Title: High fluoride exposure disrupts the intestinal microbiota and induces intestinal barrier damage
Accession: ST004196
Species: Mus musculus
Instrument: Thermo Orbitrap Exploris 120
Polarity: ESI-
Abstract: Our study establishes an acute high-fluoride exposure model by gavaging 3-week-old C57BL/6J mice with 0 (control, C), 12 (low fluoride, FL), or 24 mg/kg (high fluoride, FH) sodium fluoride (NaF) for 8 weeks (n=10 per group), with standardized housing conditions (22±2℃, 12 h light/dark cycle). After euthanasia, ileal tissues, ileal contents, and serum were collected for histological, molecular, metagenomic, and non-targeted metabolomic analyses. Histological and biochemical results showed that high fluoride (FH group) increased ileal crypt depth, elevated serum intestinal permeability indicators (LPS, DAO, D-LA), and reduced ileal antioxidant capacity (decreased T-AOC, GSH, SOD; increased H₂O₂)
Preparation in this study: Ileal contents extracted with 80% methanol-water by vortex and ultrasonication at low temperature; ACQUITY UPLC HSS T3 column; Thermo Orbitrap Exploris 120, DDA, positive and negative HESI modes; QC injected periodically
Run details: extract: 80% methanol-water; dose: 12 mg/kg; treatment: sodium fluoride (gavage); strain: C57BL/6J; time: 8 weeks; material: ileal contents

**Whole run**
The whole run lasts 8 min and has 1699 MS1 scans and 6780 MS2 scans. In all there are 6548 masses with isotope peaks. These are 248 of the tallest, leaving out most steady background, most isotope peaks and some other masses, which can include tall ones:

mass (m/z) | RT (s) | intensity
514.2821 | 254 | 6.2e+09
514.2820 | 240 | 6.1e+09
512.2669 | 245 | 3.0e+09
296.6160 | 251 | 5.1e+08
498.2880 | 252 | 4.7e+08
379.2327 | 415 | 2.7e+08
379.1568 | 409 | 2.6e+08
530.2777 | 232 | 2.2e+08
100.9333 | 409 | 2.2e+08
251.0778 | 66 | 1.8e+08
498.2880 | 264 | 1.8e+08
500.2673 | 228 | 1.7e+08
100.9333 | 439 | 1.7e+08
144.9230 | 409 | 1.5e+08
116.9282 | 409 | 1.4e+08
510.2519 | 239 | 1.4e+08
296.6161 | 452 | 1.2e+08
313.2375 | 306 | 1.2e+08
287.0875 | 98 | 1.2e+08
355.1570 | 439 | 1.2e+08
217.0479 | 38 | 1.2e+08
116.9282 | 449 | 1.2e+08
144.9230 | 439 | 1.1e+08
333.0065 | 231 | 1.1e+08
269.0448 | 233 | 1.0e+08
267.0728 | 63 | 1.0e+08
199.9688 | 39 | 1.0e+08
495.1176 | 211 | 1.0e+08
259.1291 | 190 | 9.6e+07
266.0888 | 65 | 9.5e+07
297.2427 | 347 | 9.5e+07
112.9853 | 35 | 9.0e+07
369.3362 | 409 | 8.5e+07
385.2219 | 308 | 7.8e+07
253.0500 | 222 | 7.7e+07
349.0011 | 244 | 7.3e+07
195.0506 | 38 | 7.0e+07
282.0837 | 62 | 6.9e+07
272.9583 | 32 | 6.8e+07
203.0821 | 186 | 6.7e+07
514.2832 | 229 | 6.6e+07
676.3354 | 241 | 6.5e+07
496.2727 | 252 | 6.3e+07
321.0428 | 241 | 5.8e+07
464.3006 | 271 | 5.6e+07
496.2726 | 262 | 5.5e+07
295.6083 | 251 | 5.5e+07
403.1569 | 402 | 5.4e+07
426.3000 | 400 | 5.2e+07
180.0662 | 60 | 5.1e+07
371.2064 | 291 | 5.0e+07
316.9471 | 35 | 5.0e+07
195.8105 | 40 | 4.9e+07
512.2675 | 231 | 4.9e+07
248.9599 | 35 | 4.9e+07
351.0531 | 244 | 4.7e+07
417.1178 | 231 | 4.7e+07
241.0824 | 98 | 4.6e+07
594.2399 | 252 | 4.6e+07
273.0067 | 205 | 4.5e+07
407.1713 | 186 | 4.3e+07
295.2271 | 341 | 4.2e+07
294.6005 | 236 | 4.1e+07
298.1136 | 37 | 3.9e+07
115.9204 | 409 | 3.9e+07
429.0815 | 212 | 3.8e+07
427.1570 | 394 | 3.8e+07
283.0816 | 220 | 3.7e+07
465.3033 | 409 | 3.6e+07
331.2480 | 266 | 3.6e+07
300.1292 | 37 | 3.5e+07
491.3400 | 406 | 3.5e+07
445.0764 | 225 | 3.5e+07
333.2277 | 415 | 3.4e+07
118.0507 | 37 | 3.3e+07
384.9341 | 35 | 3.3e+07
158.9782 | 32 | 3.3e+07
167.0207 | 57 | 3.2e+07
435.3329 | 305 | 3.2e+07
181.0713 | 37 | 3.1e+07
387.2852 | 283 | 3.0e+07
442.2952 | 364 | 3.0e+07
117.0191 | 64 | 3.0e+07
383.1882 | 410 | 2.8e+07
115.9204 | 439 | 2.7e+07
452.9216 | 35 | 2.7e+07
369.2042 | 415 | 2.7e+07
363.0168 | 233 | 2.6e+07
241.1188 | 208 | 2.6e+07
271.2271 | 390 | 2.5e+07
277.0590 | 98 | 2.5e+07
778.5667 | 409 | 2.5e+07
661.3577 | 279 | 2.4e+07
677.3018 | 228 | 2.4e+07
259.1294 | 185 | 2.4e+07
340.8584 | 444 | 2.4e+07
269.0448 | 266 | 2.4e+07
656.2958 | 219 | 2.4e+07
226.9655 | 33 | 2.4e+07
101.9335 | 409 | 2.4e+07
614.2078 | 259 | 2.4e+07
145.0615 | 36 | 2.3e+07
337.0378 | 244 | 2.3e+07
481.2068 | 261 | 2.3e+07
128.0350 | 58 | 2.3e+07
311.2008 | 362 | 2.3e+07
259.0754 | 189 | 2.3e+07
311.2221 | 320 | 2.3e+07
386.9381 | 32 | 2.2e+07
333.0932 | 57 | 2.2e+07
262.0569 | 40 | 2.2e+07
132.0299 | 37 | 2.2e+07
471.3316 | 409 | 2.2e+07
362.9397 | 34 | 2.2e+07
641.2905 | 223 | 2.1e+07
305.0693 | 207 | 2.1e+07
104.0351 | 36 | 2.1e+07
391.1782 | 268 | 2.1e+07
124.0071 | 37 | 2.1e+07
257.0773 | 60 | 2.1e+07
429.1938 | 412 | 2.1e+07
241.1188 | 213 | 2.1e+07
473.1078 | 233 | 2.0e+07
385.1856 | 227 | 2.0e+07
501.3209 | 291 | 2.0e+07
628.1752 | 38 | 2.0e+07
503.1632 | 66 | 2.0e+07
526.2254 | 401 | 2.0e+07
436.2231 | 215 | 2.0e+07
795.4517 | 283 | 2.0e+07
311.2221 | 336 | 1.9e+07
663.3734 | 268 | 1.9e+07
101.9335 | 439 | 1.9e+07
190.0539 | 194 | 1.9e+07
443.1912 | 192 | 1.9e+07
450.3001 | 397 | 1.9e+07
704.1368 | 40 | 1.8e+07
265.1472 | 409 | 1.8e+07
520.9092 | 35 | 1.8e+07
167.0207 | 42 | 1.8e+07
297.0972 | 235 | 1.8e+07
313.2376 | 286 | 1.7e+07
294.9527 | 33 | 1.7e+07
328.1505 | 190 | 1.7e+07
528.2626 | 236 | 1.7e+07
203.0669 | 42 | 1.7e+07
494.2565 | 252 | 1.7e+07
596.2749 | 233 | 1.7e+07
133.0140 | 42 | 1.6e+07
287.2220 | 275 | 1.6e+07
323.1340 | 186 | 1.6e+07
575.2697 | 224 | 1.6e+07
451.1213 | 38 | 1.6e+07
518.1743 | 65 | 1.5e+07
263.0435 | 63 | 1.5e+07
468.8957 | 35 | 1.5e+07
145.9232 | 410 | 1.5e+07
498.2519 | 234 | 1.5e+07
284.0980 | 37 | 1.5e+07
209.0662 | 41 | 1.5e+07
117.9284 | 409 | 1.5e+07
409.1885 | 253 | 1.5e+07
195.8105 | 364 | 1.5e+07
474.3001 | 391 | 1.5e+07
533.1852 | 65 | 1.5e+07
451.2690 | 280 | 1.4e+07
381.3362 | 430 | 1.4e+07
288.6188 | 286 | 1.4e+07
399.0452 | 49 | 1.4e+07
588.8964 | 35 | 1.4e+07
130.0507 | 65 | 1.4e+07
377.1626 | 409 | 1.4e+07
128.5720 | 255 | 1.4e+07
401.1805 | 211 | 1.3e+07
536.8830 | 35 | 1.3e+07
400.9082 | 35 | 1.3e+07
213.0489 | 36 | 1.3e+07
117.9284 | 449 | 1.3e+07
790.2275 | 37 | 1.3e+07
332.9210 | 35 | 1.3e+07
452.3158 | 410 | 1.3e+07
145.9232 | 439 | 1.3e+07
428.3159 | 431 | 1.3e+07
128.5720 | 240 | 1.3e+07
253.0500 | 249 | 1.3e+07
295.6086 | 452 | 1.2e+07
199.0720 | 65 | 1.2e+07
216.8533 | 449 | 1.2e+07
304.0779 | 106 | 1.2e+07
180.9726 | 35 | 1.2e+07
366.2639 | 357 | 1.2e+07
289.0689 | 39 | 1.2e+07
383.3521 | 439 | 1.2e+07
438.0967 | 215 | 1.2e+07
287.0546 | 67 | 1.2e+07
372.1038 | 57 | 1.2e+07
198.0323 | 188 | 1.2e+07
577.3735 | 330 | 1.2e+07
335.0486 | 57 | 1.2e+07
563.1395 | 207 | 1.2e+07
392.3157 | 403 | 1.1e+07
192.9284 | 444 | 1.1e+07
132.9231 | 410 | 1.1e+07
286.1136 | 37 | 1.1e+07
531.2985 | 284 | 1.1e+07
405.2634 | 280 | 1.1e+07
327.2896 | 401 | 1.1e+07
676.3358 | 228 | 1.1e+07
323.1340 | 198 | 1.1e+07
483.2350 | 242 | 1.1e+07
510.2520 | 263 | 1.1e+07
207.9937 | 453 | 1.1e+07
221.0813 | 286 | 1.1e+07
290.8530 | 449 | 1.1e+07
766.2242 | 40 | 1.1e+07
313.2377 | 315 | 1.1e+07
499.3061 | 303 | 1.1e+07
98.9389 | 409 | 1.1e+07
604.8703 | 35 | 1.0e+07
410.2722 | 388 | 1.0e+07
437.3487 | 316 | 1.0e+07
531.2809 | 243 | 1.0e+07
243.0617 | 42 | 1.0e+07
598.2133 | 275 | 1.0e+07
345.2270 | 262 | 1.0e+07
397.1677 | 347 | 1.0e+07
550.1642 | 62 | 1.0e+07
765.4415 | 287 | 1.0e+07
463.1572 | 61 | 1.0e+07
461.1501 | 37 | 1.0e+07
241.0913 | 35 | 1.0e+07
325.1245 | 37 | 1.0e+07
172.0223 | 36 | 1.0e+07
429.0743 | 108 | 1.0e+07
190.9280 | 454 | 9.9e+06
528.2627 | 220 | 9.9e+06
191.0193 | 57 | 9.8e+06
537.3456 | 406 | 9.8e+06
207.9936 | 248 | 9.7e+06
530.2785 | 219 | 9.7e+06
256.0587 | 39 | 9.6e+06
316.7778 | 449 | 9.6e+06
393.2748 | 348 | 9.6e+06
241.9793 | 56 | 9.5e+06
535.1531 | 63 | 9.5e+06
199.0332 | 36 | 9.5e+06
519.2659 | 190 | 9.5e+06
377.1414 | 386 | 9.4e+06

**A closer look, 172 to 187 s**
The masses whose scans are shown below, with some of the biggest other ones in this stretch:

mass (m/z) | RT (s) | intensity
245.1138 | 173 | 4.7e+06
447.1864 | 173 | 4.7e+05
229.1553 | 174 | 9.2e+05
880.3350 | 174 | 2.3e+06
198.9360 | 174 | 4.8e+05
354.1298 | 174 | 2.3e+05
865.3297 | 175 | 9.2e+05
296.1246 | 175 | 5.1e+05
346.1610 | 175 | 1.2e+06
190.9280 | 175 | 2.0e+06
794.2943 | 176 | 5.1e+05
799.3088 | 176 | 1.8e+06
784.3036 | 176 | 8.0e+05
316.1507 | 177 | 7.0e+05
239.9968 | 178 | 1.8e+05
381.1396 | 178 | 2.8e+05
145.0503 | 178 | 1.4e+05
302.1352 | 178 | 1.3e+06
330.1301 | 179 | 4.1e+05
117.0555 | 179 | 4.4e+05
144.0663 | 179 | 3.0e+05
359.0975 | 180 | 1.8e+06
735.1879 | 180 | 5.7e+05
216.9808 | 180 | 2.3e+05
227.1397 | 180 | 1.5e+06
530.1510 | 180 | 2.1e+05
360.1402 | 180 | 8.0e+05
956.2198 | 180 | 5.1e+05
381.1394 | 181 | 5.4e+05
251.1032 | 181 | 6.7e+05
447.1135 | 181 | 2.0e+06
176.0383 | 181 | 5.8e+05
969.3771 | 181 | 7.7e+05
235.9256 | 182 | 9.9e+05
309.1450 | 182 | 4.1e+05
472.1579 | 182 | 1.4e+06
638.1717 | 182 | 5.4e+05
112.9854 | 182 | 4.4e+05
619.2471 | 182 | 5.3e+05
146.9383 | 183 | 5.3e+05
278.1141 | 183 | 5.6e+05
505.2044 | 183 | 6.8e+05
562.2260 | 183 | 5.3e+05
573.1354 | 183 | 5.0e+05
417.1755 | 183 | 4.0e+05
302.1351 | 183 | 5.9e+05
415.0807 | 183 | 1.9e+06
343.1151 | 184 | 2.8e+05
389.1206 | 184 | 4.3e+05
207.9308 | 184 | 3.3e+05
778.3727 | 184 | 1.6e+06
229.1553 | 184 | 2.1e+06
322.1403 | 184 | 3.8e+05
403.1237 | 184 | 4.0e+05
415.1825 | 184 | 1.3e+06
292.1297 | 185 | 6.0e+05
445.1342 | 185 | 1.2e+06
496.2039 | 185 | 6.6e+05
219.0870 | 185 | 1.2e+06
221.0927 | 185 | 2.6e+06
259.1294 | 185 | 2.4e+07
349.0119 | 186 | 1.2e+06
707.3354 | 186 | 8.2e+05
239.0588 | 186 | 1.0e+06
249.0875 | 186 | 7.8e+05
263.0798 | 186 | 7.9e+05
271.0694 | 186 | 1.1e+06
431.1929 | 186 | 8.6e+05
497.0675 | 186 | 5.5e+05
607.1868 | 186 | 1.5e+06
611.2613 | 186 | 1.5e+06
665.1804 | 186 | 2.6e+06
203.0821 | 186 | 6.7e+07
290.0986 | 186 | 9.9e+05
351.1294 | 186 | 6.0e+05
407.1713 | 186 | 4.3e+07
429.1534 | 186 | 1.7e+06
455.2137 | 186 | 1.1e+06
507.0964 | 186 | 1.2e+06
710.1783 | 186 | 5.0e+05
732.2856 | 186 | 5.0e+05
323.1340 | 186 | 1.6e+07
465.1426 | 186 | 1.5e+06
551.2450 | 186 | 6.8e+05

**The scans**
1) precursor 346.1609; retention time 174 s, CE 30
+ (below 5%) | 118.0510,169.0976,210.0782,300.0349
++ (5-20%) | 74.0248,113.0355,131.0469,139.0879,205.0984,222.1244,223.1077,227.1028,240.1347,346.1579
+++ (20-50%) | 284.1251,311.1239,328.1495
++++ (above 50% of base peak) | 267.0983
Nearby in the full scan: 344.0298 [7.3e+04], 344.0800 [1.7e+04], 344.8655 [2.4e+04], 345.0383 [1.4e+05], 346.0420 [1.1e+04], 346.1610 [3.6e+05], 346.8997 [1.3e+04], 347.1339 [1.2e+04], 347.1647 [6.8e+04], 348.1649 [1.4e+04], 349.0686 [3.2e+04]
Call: C14H24N3O7-; most likely C14H25N3O7 as [M-H]-. No structure assigned. (p = 1.00).
Chance of each structure for C14H25N3O7 [M-H]-:
0.16 Asp-Ile-Thr, CCC(C)C(NC(=O)C(N)CC(=O)O)C(=O)NC(C(=O)O)C(C)O
0.16 Asp-Leu-Thr, CC(C)CC(NC(=O)C(N)CC(=O)O)C(=O)NC(C(=O)O)C(C)O
0.68 none of these
Peak formulas, by exact mass:
m/z 346.1579 precursor
m/z 311.1239 C14H19N2O6-
m/z 284.1251 C12H18N3O5-
m/z 267.0983 C12H15N2O5-
m/z 240.1347 C11H18N3O3-
m/z 227.1028 C10H15N2O4-
m/z 223.1077 C11H15N2O3-
m/z 222.1244 C11H16N3O2-
m/z 205.0984 C11H13N2O2-
m/z 169.0976 C8H13N2O2-
m/z 139.0879 C7H11N2O-
m/z 131.0469 C4H7N2O3-
m/z 118.0510 C4H8NO3-
m/z 113.0355 C4H5N2O2-
m/z 74.0248 C2H4NO2-

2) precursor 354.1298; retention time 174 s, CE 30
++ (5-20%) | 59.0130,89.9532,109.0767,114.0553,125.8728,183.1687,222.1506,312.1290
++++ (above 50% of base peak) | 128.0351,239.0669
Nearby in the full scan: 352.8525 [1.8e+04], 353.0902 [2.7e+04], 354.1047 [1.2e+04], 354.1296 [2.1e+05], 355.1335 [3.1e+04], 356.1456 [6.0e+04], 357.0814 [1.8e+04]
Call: C15H20N3O7-; most likely C15H21N3O7 as [M-H]-. No structure assigned. (p = 0.99).
Chance of each structure for C15H21N3O7 [M-H]-:
0.17 O=C(O)CCC(NC(=O)C1CCC(=O)N1)C(=O)N1CCCC1C(=O)O (in silico)
0.83 none of these
Peak formulas, by exact mass:
m/z 239.0669 C10H11N2O5-
m/z 128.0351 C5H6NO3-
m/z 114.0553 C5H8NO2-
m/z 109.0767 C6H9N2-
m/z 59.0130 C2H3O2-

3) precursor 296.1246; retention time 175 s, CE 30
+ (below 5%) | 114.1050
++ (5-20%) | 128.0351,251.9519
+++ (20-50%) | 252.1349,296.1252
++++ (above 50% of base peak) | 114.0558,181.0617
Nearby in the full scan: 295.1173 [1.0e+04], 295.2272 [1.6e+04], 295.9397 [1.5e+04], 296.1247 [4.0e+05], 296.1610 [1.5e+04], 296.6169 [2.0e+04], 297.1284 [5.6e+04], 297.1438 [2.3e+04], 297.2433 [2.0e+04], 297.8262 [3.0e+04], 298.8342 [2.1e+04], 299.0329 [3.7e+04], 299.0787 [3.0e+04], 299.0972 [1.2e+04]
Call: Ion formula C13H18N3O5-; adduct and structure open. (p = 0.98).
Peak formulas, by exact mass:
m/z 296.1252 precursor
m/z 252.1349 C12H18N3O3-
m/z 181.0617 C8H9N2O3-
m/z 128.0351 C5H6NO3-
m/z 114.0558 C5H8NO2-

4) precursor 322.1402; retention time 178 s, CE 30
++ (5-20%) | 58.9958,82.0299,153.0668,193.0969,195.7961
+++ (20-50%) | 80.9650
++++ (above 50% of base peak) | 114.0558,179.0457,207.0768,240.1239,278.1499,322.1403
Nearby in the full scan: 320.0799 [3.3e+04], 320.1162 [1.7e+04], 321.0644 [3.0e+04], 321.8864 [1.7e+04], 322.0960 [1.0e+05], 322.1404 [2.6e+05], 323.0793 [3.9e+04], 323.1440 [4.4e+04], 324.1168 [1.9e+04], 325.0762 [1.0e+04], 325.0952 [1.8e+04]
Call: C15H20N3O5-; most likely C15H21N3O5 as [M-H]-. No structure assigned. (p = 0.99).
Chance of each structure for C15H21N3O5 [M-H]-:
0.21 O=C1CCC(C(=O)N2CCCC2C(=O)N2CCCC2C(=O)O)N1 (in silico)
0.79 none of these
Peak formulas, by exact mass:
m/z 322.1403 precursor
m/z 278.1499 C14H20N3O3-
m/z 240.1239 C12H18NO4-
m/z 207.0768 C10H11N2O3-
m/z 193.0969 C10H13N2O2-
m/z 179.0457 C8H7N2O3-
m/z 153.0668 C7H9N2O2-
m/z 114.0558 C5H8NO2-
m/z 82.0299 C4H4NO-

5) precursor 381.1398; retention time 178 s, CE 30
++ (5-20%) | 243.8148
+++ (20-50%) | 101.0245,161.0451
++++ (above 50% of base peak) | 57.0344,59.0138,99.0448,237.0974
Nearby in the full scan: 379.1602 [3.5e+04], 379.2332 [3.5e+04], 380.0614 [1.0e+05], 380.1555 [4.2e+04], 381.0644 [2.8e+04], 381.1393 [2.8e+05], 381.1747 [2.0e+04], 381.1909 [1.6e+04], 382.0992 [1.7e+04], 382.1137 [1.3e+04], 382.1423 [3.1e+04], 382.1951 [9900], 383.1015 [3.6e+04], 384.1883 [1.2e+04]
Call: C15H25O11-; most likely C15H26O11 as [M-H]-. No structure assigned. (p = 0.97).
Peak formulas, by exact mass:
m/z 237.0974 C9H17O7-
m/z 161.0451 C6H9O5-
m/z 101.0245 C4H5O3-
m/z 99.0448 C5H7O2-
m/z 59.0138 C2H3O2-
m/z 57.0344 C3H5O-

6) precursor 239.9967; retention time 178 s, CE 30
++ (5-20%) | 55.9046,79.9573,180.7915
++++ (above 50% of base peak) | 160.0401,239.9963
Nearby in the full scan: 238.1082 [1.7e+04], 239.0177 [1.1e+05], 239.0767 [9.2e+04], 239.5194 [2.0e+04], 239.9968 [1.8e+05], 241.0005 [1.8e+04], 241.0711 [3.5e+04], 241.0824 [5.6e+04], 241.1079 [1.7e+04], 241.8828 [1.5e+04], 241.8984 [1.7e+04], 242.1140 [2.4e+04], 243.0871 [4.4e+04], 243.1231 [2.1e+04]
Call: C9H6NO5S-; most likely C9H7NO5S as [M-H]-. No structure assigned. (p = 0.89).
Peak formulas, by exact mass:
m/z 239.9963 precursor
m/z 160.0401 C9H6NO2-

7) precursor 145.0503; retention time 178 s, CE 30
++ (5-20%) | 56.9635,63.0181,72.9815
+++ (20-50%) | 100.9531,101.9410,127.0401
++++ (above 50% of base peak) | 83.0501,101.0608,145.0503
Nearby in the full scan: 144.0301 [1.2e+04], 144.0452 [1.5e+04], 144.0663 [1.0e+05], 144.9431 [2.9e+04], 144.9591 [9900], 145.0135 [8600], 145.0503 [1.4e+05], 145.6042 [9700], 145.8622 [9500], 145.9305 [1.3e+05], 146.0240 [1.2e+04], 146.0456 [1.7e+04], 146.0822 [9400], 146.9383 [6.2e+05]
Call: Ion formula C6H9O4-; adduct and structure open. (p = 0.99).
Peak formulas, by exact mass:
m/z 145.0503 precursor
m/z 127.0401 C6H7O3-
m/z 101.0608 C5H9O2-
m/z 83.0501 C5H7O-

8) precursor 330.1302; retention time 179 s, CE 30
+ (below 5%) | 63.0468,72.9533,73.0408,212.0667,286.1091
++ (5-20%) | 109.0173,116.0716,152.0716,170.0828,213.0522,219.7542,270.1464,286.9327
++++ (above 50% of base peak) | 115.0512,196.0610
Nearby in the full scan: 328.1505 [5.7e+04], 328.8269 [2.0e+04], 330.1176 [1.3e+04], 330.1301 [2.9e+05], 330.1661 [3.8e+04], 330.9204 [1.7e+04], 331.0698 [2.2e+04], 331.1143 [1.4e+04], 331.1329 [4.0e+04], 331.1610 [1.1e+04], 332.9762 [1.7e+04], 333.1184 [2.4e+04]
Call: Ion formula C13H20N3O7-; adduct and structure open. (p = 1.00).
Peak formulas, by exact mass:
m/z 212.0667 C8H10N3O4-
m/z 196.0610 C9H10NO4-
m/z 170.0828 C8H12NO3-
m/z 152.0716 C8H10NO2-
m/z 116.0716 C5H10NO2-
m/z 115.0512 C4H7N2O2-
m/z 109.0173 C5H3NO2-•
m/z 73.0408 C2H5N2O-

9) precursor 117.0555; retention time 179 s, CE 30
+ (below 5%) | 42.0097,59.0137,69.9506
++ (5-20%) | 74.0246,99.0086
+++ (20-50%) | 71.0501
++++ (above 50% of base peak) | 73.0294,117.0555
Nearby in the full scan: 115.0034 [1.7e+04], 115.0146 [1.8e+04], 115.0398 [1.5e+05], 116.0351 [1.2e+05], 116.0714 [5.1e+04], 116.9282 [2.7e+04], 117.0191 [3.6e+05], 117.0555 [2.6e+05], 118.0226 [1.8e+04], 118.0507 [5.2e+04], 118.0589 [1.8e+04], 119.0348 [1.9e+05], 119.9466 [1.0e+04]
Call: Ion formula C5H9O3-; adduct and structure open. (p = 1.00).
Peak formulas, by exact mass:
m/z 117.0555 precursor
m/z 73.0294 C3H5O2-
m/z 71.0501 C4H7O-
m/z 59.0137 C2H3O2-

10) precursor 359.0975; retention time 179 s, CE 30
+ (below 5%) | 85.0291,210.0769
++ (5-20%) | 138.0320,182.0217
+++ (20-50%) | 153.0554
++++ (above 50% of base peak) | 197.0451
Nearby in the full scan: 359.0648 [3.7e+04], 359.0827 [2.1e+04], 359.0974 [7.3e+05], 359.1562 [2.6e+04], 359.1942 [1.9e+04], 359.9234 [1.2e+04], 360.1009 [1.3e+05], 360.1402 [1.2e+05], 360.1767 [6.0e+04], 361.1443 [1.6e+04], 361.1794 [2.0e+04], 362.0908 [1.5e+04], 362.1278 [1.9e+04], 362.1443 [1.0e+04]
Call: C15H19O10-; most likely C15H20O10 as [M-H]-. No structure assigned. (p = 0.99).
Chance of each structure for C15H20O10 [M-H]-:
0.19 Glucosyringic acid, COc1cc(C(=O)O)cc(OC)c1OC1OC(CO)C(O)C(O)C1O
0.81 none of these
Peak formulas, by exact mass:
m/z 197.0451 C9H9O5-
m/z 182.0217 C8H6O5-•
m/z 153.0554 C8H9O3-

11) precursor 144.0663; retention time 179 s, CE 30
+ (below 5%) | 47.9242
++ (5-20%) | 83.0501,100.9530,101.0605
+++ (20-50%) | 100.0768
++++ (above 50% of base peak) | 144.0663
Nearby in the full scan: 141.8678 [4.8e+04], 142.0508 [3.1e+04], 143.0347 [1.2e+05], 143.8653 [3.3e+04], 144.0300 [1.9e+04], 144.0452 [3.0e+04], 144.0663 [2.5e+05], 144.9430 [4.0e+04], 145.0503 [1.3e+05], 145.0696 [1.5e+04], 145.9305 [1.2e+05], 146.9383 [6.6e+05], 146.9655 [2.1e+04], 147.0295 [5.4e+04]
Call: C6H10NO3-; most likely C6H11NO3 as [M-H]-. No structure assigned. (p = 0.99).
Peak formulas, by exact mass:
m/z 144.0663 precursor
m/z 101.0605 C5H9O2-
m/z 100.0768 C5H10NO-
m/z 83.0501 C5H7O-

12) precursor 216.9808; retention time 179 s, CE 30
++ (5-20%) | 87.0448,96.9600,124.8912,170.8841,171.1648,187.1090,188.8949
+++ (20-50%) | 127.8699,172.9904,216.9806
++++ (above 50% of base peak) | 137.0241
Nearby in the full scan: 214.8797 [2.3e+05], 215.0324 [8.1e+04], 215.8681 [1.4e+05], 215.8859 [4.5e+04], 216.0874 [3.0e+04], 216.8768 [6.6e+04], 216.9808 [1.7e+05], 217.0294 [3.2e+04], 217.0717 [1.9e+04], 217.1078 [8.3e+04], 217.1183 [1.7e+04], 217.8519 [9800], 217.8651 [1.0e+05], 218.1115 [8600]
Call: C7H5O6S-; most likely C7H6O6S as [M-H]-. No structure assigned. (p = 1.00). Class: Organic sulfuric acids and derivatives.
Peak formulas, by exact mass:
m/z 216.9806 precursor
m/z 172.9904 C6H5O4S-
m/z 137.0241 C7H5O3-
m/z 96.9600 HO4S-

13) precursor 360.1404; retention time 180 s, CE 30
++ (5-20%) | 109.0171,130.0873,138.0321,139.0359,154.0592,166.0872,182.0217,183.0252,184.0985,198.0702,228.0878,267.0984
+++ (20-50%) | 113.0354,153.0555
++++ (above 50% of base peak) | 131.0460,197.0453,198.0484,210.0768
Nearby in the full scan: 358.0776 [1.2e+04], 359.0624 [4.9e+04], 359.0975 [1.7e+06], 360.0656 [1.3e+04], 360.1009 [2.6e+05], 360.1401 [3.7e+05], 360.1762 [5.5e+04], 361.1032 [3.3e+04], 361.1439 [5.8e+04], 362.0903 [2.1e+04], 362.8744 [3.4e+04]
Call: Ion formula C14H22N3O8-; adduct and structure open. (p = 1.00).
Peak formulas, by exact mass:
m/z 267.0984 C12H15N2O5-
m/z 228.0878 C10H14NO5-
m/z 210.0768 C10H12NO4-
m/z 197.0453 C9H9O5-
m/z 184.0985 C9H14NO3-
m/z 183.0252 C3H7N2O7-
m/z 166.0872 C9H12NO2-
m/z 153.0555 C8H9O3-
m/z 139.0359 C2H7N2O5-
m/z 131.0460 C4H7N2O3-
m/z 130.0873 C6H12NO2-
m/z 113.0354 C4H5N2O2-

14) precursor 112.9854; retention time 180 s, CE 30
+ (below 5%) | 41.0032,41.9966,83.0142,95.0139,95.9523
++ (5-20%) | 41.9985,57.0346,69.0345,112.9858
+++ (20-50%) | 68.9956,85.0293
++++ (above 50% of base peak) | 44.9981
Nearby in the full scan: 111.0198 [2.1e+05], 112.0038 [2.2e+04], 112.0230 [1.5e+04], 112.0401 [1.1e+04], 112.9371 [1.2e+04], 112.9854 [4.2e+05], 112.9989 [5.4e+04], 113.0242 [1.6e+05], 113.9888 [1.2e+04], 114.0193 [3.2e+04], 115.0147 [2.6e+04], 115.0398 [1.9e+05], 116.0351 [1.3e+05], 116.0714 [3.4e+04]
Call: C2F3O2-; most likely C2HF3O2 as [M-H]-. No structure assigned. Some main peaks are unassigned, so the spectrum may be mixed.

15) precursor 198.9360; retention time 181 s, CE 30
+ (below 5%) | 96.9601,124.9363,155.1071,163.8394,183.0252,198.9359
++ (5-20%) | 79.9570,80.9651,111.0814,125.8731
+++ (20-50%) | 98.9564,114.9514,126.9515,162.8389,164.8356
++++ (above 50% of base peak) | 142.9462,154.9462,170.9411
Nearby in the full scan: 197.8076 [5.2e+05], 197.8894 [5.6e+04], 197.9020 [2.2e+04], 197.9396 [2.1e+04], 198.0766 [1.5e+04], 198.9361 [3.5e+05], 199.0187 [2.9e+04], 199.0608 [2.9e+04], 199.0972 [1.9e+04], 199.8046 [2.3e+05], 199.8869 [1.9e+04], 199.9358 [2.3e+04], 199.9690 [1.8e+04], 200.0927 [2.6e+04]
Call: Likely inorganic or metal-containing ion. (p = 0.80)

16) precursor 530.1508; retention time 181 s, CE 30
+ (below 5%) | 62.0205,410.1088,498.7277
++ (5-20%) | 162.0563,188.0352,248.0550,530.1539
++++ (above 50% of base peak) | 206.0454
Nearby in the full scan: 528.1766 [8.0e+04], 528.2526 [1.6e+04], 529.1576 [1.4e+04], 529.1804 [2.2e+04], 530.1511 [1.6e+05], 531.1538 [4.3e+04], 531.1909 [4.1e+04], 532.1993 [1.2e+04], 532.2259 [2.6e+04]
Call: C22H28NO14-; most likely C22H29NO14 as [M-H]-. No structure assigned. (p = 0.97).
Peak formulas, by exact mass:
m/z 530.1539 precursor
m/z 410.1088 C18H20NO10-
m/z 248.0550 C12H10NO5-
m/z 206.0454 C10H8NO4-
m/z 188.0352 C10H6NO3-
m/z 162.0563 C9H8NO2-

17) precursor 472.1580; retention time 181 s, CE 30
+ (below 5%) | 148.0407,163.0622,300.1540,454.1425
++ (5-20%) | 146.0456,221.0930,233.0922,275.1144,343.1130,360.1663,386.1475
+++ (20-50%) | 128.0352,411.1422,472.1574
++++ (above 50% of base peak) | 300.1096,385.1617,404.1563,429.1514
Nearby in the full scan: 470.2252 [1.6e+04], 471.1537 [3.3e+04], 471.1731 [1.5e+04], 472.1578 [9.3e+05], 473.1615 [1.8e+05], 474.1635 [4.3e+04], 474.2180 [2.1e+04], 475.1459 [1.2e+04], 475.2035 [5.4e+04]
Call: C20H22N7O7-; most likely C20H23N7O7 as [M-H]-. No structure assigned. (p = 0.98). Class: Carboxylic acids and derivatives.
Chance of each structure for C20H23N7O7 [M-H]-:
0.14 N=c1nc(O)c2c([nH]1)N=CC(CNc1ccc(C(=O)NC(CCC(=O)O)C(=O)O)cc1)N2CO
0.07 CN1C(=O)c2nc(N)nc(=O)n2CC1CNc1ccc(C(=O)NC(CCC(=O)O)C(=O)O)cc1
0.04 Nc1nc(O)c2c(n1)NC(CNc1ccc(C(=O)NC(CCC(=O)O)C(=O)O)cc1)CN2C=O
0.75 none of these
Peak formulas, by exact mass:
m/z 472.1574 precursor
m/z 429.1514 C19H21N6O6-
m/z 411.1422 C19H19N6O5-
m/z 404.1563 C18H22N5O6-
m/z 385.1617 C18H21N6O4-
m/z 360.1663 C17H22N5O4-
m/z 300.1096 C14H14N5O3-
m/z 275.1144 C13H15N4O3-
m/z 233.0922 C12H13N2O3-
m/z 221.0930 C11H13N2O3-
m/z 163.0622 C7H7N4O-
m/z 146.0456 C5H8NO4-
m/z 128.0352 C5H6NO3-

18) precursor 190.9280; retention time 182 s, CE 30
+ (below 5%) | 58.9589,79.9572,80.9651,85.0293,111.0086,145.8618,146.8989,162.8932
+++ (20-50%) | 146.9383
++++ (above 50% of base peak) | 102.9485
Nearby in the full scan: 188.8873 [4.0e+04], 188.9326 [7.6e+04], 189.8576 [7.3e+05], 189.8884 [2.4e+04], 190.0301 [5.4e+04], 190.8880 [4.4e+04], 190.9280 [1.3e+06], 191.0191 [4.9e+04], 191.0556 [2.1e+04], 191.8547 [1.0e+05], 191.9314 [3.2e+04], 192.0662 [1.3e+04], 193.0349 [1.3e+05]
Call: Likely inorganic or metal-containing ion. (p = 0.80)

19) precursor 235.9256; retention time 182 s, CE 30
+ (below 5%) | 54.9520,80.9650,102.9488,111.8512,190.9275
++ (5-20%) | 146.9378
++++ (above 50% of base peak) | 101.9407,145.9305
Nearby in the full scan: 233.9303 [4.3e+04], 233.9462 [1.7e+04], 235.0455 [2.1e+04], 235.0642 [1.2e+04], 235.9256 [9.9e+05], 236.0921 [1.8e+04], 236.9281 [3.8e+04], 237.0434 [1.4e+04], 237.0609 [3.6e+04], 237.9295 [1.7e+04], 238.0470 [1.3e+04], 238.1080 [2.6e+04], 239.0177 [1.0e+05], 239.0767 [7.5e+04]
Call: Likely inorganic or metal-containing ion. (p = 0.80)

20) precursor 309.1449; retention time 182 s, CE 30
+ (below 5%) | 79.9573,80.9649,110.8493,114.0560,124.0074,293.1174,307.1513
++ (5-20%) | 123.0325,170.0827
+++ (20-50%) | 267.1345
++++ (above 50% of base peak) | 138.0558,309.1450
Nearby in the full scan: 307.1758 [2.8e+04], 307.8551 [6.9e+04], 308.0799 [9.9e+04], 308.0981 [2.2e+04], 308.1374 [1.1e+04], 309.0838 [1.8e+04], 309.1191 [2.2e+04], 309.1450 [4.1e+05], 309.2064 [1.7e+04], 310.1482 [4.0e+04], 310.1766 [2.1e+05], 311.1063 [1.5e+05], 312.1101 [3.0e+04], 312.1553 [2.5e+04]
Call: C15H21N2O5-; most likely C15H22N2O5 as [M-H]-. No structure assigned. (p = 0.93). Class: Carboxylic acids and derivatives.
Peak formulas, by exact mass:
m/z 309.1450 precursor
m/z 267.1345 C13H19N2O4-
m/z 170.0827 C8H12NO3-
m/z 138.0558 C7H8NO2-

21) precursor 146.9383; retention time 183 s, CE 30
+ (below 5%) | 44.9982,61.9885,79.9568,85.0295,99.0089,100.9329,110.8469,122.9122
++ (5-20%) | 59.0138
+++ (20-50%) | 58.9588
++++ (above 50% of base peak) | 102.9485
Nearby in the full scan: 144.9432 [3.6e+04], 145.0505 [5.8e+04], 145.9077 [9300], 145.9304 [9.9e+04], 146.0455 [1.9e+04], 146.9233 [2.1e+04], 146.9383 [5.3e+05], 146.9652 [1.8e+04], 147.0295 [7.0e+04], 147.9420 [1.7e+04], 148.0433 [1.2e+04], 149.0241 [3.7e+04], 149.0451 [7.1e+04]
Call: Probably not a sample metabolite as such: iron adduct ion, FeC2H3O4-. (p = 0.97)

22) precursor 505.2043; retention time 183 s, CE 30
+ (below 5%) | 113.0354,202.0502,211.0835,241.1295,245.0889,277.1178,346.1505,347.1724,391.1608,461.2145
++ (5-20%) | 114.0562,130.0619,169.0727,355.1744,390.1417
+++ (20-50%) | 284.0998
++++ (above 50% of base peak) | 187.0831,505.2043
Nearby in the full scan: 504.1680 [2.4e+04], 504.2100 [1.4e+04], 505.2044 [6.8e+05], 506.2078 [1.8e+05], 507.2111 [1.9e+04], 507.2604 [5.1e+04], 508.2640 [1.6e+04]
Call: C22H29N6O8-; most likely C22H30N6O8 as [M-H]-. No structure assigned. (p = 1.00). Class: Polypeptides.
Chance of each structure for C22H30N6O8 [M-H]-:
0.20 NCC(=O)NCC(=O)NCC(=O)NCC(=O)NC(Cc1ccc(O)cc1)C(=O)N1CCCC1C(=O)O (in silico)
0.80 none of these
Peak formulas, by exact mass:
m/z 505.2043 precursor
m/z 390.1417 C17H20N5O6-
m/z 284.0998 C10H14N5O5-
m/z 245.0889 C8H13N4O5-
m/z 187.0831 C6H11N4O3-
m/z 169.0727 C6H9N4O2-
m/z 130.0619 C4H8N3O2-
m/z 114.0562 C5H8NO2-
m/z 113.0354 C4H5N2O2-

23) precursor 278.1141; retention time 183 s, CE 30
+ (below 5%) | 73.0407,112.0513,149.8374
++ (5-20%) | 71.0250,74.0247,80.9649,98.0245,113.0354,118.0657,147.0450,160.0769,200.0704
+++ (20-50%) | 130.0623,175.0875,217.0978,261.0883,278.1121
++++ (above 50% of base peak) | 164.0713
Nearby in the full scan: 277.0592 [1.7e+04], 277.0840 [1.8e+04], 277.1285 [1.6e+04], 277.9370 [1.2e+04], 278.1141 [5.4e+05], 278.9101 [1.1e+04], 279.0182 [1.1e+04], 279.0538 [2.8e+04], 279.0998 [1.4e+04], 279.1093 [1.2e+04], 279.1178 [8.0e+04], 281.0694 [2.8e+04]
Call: Ion formula C13H16N3O4-; adduct and structure open. (p = 1.00).
Peak formulas, by exact mass:
m/z 278.1121 precursor
m/z 261.0883 C13H13N2O4-
m/z 217.0978 C12H13N2O2-
m/z 200.0704 C12H10NO2-
m/z 175.0875 C10H11N2O-
m/z 164.0713 C9H10NO2-
m/z 160.0769 C10H10NO-
m/z 147.0450 C9H7O2-
m/z 130.0623 C4H8N3O2-
m/z 118.0657 C8H8N-
m/z 113.0354 C4H5N2O2-
m/z 112.0513 C4H6N3O-
m/z 98.0245 C4H4NO2-
m/z 74.0247 C2H4NO2-
m/z 73.0407 C2H5N2O-
m/z 71.0250 C2H3N2O-

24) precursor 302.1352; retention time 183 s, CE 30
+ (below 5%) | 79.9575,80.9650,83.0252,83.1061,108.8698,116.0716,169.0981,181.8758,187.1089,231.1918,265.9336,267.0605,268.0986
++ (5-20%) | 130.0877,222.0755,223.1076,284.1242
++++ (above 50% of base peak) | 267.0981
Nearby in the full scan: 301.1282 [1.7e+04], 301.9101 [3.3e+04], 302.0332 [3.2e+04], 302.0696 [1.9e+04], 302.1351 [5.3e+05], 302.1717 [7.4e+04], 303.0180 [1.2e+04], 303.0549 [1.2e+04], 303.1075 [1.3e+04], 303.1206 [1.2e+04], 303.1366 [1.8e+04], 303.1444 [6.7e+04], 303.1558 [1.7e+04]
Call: C12H20N3O6-; most likely C12H21N3O6 as [M-H]-. No structure assigned. (p = 0.97).
Chance of each structure for C12H21N3O6 [M-H]-:
0.18 Asp-Gly-Leu, CC(C)CC(NC(=O)CNC(=O)C(N)CC(=O)O)C(=O)O
0.08 Asp-Gly-Ile, CCC(C)C(NC(=O)CNC(=O)C(N)CC(=O)O)C(=O)O
0.74 none of these
Peak formulas, by exact mass:
m/z 284.1242 C12H18N3O5-
m/z 267.0981 C12H15N2O5-
m/z 223.1076 C11H15N2O3-
m/z 130.0877 C6H12NO2-

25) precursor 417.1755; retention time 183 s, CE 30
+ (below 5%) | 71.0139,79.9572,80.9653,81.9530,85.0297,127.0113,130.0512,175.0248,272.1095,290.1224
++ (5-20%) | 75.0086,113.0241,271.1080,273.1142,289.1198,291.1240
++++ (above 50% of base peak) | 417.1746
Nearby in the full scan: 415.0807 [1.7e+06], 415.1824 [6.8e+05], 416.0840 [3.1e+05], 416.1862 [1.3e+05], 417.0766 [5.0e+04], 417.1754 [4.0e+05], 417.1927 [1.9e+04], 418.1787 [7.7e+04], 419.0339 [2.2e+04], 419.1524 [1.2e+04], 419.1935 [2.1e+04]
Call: Ion formula probably C19H29O10-.

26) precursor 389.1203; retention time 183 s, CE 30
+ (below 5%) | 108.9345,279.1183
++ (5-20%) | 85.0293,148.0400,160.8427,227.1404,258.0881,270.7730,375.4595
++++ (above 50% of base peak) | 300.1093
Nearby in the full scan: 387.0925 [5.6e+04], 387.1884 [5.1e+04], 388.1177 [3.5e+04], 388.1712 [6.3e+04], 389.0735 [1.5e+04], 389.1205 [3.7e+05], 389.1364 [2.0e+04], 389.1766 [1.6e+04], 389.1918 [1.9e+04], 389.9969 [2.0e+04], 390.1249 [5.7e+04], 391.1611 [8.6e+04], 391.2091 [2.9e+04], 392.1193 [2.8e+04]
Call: Ion formula C16H17N6O6-; adduct and structure open. Another ion of the same compound would help confirm this. (p = 0.93).
Peak formulas, by exact mass:
m/z 300.1093 C14H14N5O3-
m/z 258.0881 C13H12N3O3-
m/z 148.0400 C8H6NO2-
m/z 85.0293 C4H5O2-

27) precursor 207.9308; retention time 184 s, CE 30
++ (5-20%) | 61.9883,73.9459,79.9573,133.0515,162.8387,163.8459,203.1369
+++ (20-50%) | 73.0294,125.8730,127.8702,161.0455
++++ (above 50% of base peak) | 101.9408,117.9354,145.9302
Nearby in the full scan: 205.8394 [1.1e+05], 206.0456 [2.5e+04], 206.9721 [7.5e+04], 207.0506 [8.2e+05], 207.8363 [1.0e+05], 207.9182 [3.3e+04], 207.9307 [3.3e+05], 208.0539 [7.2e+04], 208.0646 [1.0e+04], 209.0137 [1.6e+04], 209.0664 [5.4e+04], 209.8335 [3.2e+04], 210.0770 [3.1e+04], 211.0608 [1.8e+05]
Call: Likely inorganic or metal-containing ion. (p = 0.80)

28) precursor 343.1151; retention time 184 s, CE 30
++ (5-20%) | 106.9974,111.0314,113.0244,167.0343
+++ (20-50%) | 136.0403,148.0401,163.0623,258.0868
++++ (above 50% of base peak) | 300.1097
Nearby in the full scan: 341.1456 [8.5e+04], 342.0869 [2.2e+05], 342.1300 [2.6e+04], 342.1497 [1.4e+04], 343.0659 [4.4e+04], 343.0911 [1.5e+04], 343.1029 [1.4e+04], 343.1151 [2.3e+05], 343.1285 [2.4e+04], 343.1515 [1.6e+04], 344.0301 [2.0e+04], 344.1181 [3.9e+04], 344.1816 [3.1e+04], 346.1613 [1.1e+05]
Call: [M-H]- of C15H16N6O4; best candidate, uncertain: Nc1nc2c(c(=O)[nH]1)N(C=O)C(CNc1ccc(C(=O)O)cc1)CN2. (p = 0.52).
Chance of each structure for C15H16N6O4 [M-H]-:
0.52 Nc1nc2c(c(=O)[nH]1)N(C=O)C(CNc1ccc(C(=O)O)cc1)CN2
0.04 Nc1nc2c(c(=O)[nH]1)NC(CN(C=O)c1ccc(C(=O)O)cc1)CN2
0.44 none of these
Peak formulas, by exact mass:
m/z 300.1097 C14H14N5O3-
m/z 258.0868 C11H10N6O2-•
m/z 167.0343 C8H7O4-
m/z 163.0623 C7H7N4O-
m/z 148.0401 C8H6NO2-
m/z 136.0403 C7H6NO2-
m/z 113.0244 C5H5O3-

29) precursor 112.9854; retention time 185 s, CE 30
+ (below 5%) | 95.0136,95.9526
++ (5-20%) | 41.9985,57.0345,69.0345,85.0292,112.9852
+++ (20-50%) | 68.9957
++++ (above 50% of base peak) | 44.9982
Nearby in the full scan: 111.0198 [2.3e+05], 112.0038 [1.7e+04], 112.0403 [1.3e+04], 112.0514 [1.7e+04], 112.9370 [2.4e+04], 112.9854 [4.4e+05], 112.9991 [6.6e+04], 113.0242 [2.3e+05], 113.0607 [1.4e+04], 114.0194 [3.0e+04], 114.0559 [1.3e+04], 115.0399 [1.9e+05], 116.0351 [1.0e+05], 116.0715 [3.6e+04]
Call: C2F3O2-; most likely C2HF3O2 as [M-H]-. No structure assigned. Some main peaks are unassigned, so the spectrum may be mixed.

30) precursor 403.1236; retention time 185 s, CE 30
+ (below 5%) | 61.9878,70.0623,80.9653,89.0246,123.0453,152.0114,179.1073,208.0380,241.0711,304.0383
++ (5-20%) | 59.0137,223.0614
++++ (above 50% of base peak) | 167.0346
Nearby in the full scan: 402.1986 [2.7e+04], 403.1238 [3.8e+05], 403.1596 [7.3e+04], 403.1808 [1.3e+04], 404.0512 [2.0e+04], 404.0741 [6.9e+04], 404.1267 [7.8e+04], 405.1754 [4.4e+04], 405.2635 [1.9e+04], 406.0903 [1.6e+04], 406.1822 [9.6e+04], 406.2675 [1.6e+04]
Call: C17H23O11-; most likely C17H24O11 as [M-H]-. No structure assigned. (p = 0.97).
Chance of each structure for C17H24O11 [M-H]-:
0.11 COc1cc(C(=O)OCC(O)COC2OC(CO)C(O)C(O)C2O)ccc1O (in silico)
0.06 COc1cc(C(=O)OCC(CO)OC2OC(CO)C(O)C(O)C2O)ccc1O (in silico)
0.83 none of these
Peak formulas, by exact mass:
m/z 223.0614 C11H11O5-
m/z 167.0346 C8H7O4-
m/z 89.0246 C3H5O3-
m/z 59.0137 C2H3O2-

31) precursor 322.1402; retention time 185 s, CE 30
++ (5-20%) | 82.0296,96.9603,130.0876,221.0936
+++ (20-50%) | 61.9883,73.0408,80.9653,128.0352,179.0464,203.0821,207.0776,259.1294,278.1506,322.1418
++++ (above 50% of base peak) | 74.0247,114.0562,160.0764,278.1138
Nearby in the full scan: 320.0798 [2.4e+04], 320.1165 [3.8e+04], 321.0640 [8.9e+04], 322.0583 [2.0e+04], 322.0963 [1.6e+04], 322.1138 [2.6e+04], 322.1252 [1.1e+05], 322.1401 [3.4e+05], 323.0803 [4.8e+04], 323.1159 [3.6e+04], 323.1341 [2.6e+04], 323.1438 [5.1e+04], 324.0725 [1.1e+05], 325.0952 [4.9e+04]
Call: Ion formula C15H20N3O5-; adduct and structure open. (p = 1.00).
Peak formulas, by exact mass:
m/z 322.1418 precursor
m/z 278.1506 C14H20N3O3-
m/z 278.1138 C13H16N3O4-
m/z 221.0936 C11H13N2O3-
m/z 207.0776 C10H11N2O3-
m/z 203.0821 C11H11N2O2-
m/z 179.0464 C8H7N2O3-
m/z 160.0764 C10H10NO-
m/z 130.0876 C6H12NO2-
m/z 128.0352 C5H6NO3-
m/z 114.0562 C5H8NO2-
m/z 82.0296 C4H4NO-
m/z 74.0247 C2H4NO2-
m/z 73.0408 C2H5N2O-

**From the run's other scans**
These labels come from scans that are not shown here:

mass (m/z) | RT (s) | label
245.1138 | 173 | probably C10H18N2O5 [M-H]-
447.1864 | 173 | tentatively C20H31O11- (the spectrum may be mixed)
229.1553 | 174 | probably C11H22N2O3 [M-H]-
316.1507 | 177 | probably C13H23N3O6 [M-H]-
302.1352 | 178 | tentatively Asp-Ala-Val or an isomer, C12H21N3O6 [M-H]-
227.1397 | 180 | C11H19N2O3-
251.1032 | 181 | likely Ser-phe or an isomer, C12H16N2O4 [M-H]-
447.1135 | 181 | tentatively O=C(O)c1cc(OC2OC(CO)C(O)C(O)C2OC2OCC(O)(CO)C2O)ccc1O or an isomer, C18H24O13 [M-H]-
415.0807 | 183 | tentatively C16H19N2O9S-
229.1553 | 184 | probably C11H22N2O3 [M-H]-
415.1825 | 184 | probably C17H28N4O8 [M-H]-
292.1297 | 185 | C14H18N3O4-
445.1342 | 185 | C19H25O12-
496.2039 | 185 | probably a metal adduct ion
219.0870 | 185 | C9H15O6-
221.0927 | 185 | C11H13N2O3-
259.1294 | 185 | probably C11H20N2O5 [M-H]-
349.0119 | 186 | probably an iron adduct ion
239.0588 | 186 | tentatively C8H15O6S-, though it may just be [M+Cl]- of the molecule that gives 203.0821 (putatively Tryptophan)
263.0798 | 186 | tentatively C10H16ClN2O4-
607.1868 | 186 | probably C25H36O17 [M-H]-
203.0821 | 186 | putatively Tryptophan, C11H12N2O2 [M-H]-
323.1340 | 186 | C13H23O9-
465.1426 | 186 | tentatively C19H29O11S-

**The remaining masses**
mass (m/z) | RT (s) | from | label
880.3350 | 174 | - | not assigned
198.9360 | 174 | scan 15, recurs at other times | probably an inorganic or metal-containing ion (perhaps background, or a peak's tail)
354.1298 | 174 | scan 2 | probably C15H21N3O7 [M-H]-
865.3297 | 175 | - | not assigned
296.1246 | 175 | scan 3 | C13H18N3O5-
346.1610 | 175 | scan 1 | probably C14H25N3O7 [M-H]-
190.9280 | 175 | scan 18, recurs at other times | probably an inorganic or metal-containing ion (perhaps background, or a peak's tail)
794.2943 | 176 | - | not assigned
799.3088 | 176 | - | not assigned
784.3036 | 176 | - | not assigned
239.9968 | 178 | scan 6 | probably C9H7NO5S [M-H]-
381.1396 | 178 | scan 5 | probably C15H26O11 [M-H]-
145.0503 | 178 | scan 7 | C6H9O4-
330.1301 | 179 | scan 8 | C13H20N3O7-
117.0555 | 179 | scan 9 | C5H9O3-
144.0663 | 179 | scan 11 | probably C6H11NO3 [M-H]-
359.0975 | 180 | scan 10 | probably C15H20O10 [M-H]-
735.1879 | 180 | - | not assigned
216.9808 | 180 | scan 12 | probably C7H6O6S [M-H]-
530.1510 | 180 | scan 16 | probably C22H29NO14 [M-H]-
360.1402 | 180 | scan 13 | C14H22N3O8-
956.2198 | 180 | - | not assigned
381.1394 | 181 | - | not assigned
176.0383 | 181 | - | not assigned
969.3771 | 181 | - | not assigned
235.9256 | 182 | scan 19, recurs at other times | probably an inorganic or metal-containing ion (perhaps background, or a peak's tail)
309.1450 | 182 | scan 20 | probably C15H22N2O5 [M-H]-
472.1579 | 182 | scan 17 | probably C20H23N7O7 [M-H]-
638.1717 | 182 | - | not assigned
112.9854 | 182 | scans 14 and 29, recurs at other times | probably C2HF3O2 [M-H]- (the spectrum may be mixed) (perhaps background, or a peak's tail)
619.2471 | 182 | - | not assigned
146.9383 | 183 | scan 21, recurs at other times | probably an iron adduct ion (perhaps background, or a peak's tail)
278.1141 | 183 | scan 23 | C13H16N3O4-
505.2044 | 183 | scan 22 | probably C22H30N6O8 [M-H]-
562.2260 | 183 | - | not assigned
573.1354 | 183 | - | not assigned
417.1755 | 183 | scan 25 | tentatively C19H29O10-
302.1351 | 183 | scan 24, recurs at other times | probably C12H21N3O6 [M-H]- (perhaps background, or a peak's tail)
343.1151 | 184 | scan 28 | tentatively Nc1nc2c(c(=O)[nH]1)N(C=O)C(CNc1ccc(C(=O)O)cc1)CN2, C15H16N6O4 [M-H]-
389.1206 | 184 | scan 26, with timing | probably [M+HCOO]- of the molecule that gives 343.1151 (C15H16N6O4)
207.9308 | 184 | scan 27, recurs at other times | probably an inorganic or metal-containing ion (perhaps background, or a peak's tail)
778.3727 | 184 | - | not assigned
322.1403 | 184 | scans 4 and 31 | probably C15H21N3O5 [M-H]-
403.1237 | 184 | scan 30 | probably C17H24O11 [M-H]-
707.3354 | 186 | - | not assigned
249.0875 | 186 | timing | probably [M+HCOO]- of the molecule that gives 203.0821 (putatively Tryptophan)
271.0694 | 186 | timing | probably [M-H+HCOONa]- of the molecule that gives 203.0821 (putatively Tryptophan)
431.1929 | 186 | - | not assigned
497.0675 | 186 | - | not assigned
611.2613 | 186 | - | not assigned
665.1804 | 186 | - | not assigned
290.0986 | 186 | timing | probably [M+NO3]- of the molecule that gives 263.0798 (tentatively C10H16N2O4)
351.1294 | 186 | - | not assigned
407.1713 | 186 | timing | probably [2M-H]- of the molecule that gives 203.0821 (putatively Tryptophan)
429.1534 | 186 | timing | probably [2M+Na-2H]- of the molecule that gives 203.0821 (putatively Tryptophan)
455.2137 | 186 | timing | probably [2M-H]- of the molecule that gives 263.0798 (tentatively C10H16N2O4)
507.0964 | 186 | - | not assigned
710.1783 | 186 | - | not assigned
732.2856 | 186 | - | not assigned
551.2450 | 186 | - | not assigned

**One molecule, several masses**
- At 184 s, 2 masses probably come from one molecule, tentatively Nc1nc2c(c(=O)[nH]1)N(C=O)C(CNc1ccc(C(=O)O)cc1)CN2 (C15H16N6O4): 343.1151 [M-H]- and 389.1206 [M+HCOO]-.
- At 186 s, 3 masses probably come from one molecule, C10H16N2O4: 263.0798 [M+Cl]-, 290.0986 [M+NO3]- and 455.2137 [2M-H]-.
- At 186 s, 5 masses probably come from one molecule, putatively Tryptophan (C11H12N2O2): 203.0821 [M-H]-, 249.0875 [M+HCOO]-, 271.0694 [M-H+HCOONa]-, 407.1713 [2M-H]- and 429.1534 [2M+Na-2H]-.